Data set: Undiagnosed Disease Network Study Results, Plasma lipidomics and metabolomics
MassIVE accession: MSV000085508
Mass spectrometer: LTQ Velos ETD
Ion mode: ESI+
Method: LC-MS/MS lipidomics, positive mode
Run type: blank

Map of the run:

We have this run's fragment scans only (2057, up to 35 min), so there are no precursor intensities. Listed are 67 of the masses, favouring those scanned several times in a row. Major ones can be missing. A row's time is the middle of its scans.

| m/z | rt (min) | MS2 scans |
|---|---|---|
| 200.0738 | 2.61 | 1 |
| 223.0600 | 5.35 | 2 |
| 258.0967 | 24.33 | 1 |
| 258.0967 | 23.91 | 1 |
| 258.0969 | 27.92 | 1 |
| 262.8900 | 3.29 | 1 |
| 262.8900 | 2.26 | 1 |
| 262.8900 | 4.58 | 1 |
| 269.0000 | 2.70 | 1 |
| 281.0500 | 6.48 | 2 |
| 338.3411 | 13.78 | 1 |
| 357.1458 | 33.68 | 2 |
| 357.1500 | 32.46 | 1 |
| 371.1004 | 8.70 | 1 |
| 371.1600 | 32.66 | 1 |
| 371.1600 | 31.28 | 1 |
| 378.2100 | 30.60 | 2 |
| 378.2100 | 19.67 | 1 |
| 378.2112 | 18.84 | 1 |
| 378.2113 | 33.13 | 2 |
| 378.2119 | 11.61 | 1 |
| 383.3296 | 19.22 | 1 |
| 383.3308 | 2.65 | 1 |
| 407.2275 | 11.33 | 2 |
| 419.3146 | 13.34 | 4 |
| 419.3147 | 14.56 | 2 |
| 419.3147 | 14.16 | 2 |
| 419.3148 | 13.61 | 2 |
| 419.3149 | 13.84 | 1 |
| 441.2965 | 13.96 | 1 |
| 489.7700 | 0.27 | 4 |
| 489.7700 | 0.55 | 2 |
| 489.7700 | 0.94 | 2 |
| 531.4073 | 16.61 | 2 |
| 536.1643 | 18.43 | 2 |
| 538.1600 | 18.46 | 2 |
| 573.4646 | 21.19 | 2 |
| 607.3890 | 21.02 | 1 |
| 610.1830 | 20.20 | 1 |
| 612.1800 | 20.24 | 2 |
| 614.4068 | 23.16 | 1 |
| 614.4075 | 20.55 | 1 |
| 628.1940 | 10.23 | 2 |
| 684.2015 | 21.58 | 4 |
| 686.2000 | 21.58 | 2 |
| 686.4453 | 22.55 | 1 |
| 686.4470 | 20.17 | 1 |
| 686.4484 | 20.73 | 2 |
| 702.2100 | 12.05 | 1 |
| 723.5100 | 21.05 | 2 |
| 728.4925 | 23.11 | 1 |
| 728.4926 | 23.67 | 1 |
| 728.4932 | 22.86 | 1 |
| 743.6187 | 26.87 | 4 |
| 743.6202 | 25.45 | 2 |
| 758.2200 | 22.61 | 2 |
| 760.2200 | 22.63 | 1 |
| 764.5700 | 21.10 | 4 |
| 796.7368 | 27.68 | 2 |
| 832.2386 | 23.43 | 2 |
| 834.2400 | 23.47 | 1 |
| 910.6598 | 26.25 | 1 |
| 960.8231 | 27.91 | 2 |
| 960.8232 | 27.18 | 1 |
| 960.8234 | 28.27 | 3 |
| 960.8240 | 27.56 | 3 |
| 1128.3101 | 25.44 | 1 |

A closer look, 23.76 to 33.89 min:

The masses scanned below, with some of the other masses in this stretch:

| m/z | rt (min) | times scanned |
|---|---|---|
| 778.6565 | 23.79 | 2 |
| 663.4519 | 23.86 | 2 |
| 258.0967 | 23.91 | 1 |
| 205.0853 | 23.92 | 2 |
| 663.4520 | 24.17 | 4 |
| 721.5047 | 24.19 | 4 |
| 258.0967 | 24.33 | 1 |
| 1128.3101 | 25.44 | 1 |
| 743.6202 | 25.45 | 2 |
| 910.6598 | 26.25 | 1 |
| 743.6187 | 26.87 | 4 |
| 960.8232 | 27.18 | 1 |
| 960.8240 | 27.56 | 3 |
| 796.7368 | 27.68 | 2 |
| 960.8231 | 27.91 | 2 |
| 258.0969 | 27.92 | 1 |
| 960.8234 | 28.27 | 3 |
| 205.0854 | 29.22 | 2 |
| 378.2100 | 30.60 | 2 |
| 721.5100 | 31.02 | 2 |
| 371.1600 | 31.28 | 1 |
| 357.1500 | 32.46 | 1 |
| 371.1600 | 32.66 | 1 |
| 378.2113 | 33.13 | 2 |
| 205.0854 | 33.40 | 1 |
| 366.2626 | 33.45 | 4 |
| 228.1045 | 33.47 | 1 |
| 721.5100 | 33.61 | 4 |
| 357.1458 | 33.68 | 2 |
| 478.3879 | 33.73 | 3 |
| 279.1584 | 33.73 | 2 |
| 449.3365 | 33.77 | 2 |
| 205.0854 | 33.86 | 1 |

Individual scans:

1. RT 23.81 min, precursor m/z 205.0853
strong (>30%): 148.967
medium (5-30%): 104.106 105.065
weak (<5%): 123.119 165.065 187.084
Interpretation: Best ion formula, uncertain: C12H13O3+. This scan alone may not settle the call. Some main peaks are unassigned, so the spectrum may be mixed.

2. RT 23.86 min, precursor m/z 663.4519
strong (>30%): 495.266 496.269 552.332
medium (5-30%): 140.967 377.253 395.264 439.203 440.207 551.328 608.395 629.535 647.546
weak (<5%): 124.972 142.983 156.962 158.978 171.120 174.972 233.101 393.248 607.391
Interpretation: Likely Tris(2,4-di-tert-butylphenyl)phosphate, CC(C)(C)c1ccc(OP(=O)(Oc2ccc(C(C)(C)C)cc2C(C)(C)C)Oc2ccc(C(C)(C)C)cc2C(C)(C)C)c(C(C)(C)C)c1 (C42H63O4P, [M+H]+). Estimated probability 0.79. Likely class: Organic phosphoric acids and derivatives.
Fragment ions: 608.395 C38H57O4P+•; 552.332 C34H49O4P+•; 551.328 C34H48O4P+ loss of C8H16; 495.266 C30H40O4P+ loss of C12H24; 439.203 C26H32O4P+
Candidates for C42H63O4P [M+H]+, with the chance of each: 0.79 Tris(2,4-di-tert-butylphenyl)phosphate, CC(C)(C)c1ccc(OP(=O)(Oc2ccc(C(C)(C)C)cc2C(C)(C)C)Oc2ccc(C(C)(C)C)cc2C(C)(C)C)c(C(C)(C)C)c1; 0.21 none of these

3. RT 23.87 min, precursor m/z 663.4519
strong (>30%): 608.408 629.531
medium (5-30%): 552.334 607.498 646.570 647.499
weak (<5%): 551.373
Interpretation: Composition C42H64O4P+; not identified further. This scan alone may not settle the call. Some main peaks are unassigned, so the spectrum may be mixed.

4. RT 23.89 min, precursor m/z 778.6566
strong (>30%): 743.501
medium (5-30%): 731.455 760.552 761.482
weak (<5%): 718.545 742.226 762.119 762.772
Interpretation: Best ion formula, uncertain: C44H91NO7P+. What was isolated is the M+2 isotope of that ion.

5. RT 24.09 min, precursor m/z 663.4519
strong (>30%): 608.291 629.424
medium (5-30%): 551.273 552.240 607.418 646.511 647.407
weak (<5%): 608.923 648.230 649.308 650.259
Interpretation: Best ion formula, uncertain: C42H64O4P+. This scan alone may not settle the call. Some main peaks are unassigned, so the spectrum may be mixed.

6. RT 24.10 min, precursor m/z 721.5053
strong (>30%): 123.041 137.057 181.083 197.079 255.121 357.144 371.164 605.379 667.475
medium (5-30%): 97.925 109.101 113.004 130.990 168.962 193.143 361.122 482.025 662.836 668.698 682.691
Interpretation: Mass differences fit 3 H2O to 667.475. Small ions: 109.101 C8H13+.

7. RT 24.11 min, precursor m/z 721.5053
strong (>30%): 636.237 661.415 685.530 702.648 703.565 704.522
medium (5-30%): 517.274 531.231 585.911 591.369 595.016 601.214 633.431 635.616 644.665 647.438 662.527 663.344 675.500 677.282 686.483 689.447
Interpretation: Mass differences fit HCl to 685.530, CH2O2 to 675.500.

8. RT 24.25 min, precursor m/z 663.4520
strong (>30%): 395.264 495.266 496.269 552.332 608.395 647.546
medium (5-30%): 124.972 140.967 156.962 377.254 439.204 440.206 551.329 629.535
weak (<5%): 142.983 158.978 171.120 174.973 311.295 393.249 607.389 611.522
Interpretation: Best ion formula, uncertain: C42H64O4P+. Some main peaks are unassigned, so the spectrum may be mixed.

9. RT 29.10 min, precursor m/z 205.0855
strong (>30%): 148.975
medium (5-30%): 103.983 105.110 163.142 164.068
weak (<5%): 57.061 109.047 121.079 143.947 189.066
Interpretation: Best ion formula, uncertain: C12H13O3+. This scan alone may not settle the call. Some main peaks are unassigned, so the spectrum may be mixed.

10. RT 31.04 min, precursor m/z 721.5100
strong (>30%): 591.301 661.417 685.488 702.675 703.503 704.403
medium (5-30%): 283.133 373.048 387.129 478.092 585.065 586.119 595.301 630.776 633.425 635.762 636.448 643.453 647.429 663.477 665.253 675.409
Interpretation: Mass differences fit H2O to 703.503, 2 H2O to 685.488.

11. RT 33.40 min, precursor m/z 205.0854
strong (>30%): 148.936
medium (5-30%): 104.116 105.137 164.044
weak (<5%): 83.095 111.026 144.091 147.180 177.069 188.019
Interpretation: Best ion formula, uncertain: C12H13O3+. This scan alone may not settle the call. Some main peaks are unassigned, so the spectrum may be mixed.

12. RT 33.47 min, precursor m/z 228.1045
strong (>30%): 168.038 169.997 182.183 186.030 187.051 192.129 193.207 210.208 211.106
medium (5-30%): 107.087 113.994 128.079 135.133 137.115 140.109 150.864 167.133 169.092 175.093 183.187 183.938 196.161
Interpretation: Best ion formula, uncertain: C11H18NO2S+. This scan alone may not settle the call. Some main peaks are unassigned, so the spectrum may be mixed.

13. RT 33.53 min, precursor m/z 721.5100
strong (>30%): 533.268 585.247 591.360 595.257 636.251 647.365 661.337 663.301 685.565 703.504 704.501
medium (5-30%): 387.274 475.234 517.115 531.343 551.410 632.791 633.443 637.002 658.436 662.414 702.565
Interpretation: Mass differences fit H2O to 703.504.

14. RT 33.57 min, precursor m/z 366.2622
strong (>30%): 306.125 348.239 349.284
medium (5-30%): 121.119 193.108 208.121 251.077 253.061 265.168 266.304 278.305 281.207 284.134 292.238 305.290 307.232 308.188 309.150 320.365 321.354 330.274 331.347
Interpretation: Best ion formula, uncertain: C21H36NO4+. This scan alone may not settle the call. Some main peaks are unassigned, so the spectrum may be mixed.

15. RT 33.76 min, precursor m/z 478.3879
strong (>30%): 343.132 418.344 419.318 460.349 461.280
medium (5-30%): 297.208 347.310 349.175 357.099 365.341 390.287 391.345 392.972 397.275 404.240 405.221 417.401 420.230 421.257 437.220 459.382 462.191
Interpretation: Best ion formula, uncertain: C29H52NO4+. This scan alone may not settle the call. Some main peaks are unassigned, so the spectrum may be mixed.

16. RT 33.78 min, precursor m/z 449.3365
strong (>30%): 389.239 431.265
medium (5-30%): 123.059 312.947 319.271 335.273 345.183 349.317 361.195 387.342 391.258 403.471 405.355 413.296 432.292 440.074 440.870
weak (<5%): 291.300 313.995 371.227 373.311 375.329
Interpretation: Best ion formula, uncertain: C26H45N2O4+. This scan alone may not settle the call. Some main peaks are unassigned, so the spectrum may be mixed.

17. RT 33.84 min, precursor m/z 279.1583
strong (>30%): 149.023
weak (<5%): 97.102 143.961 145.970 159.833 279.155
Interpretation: Ion C16H23O4+, likely [M+H]+ of C16H22O4; structure open. Estimated probability 0.81. Likely class: Benzene and substituted derivatives.
Fragment ions: 149.023 C8H5O3+ loss of C8H18O
Candidates for C16H22O4 [M+H]+, with the chance of each: 0.25 Octyl hydrogen phthalate, CCCCCCCCOC(=O)c1ccccc1C(=O)O; 0.06 Diisobutyl phthalate, CC(C)COC(=O)c1ccccc1C(=O)OCC(C)C; 0.05 Dibutyl phthalate, CCCCOC(=O)c1ccccc1C(=O)OCCCC; 0.64 none of these

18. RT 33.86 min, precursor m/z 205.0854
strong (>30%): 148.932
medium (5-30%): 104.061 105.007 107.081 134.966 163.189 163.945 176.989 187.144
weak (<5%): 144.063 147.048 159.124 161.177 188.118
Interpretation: Best ion formula, uncertain: C12H13O3+. This scan alone may not settle the call. Some main peaks are unassigned, so the spectrum may be mixed.

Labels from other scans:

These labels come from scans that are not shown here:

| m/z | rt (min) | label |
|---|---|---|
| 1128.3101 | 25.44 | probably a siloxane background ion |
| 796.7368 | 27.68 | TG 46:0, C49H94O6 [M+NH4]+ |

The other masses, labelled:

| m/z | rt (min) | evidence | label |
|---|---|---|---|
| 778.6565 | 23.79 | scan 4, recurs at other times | perhaps an isotope peak of C44H91NO7P+ (perhaps background, or a peak's tail) |
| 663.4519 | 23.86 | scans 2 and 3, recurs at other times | likely Tris(2,4-di-tert-butylphenyl)phosphate, C42H63O4P [M+H]+, usually a lab contaminant (perhaps background, or a peak's tail) |
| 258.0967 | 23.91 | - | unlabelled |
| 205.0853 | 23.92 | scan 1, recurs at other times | tentatively C12H13O3+ (the spectrum may be mixed) (perhaps background, or a peak's tail) |
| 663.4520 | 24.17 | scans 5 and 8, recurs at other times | tentatively C42H64O4P+ (the spectrum may be mixed) (perhaps background, or a peak's tail) |
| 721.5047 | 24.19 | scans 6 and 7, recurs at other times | unlabelled (perhaps background, or a peak's tail) |
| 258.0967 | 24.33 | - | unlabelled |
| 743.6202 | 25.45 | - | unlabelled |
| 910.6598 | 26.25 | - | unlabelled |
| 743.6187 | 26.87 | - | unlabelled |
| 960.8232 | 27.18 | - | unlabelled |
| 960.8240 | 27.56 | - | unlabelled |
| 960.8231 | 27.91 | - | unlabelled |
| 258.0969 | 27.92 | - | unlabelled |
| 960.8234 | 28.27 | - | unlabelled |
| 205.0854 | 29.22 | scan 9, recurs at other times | tentatively C12H13O3+ (the spectrum may be mixed) (perhaps background, or a peak's tail) |
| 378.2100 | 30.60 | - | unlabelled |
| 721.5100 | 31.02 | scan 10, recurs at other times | unlabelled (perhaps background, or a peak's tail) |
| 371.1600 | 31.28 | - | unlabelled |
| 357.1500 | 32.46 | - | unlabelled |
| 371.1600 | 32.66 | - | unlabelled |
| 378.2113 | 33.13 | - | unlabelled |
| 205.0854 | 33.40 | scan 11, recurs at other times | tentatively C12H13O3+ (the spectrum may be mixed) (perhaps background, or a peak's tail) |
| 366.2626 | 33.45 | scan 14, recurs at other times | tentatively C21H36NO4+ (the spectrum may be mixed) (perhaps background, or a peak's tail) |
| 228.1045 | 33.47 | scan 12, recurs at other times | tentatively C11H18NO2S+ (the spectrum may be mixed) (perhaps background, or a peak's tail) |
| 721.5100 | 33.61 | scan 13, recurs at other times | unlabelled (perhaps background, or a peak's tail) |
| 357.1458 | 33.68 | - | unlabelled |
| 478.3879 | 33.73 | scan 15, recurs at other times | tentatively C29H52NO4+ (the spectrum may be mixed) (perhaps background, or a peak's tail) |
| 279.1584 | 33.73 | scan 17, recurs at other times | probably C16H22O4 [M+H]+ (perhaps background, or a peak's tail) |
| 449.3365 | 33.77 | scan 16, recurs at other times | tentatively C26H45N2O4+ (the spectrum may be mixed) (perhaps background, or a peak's tail) |
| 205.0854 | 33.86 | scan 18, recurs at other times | tentatively C12H13O3+ (the spectrum may be mixed) (perhaps background, or a peak's tail) |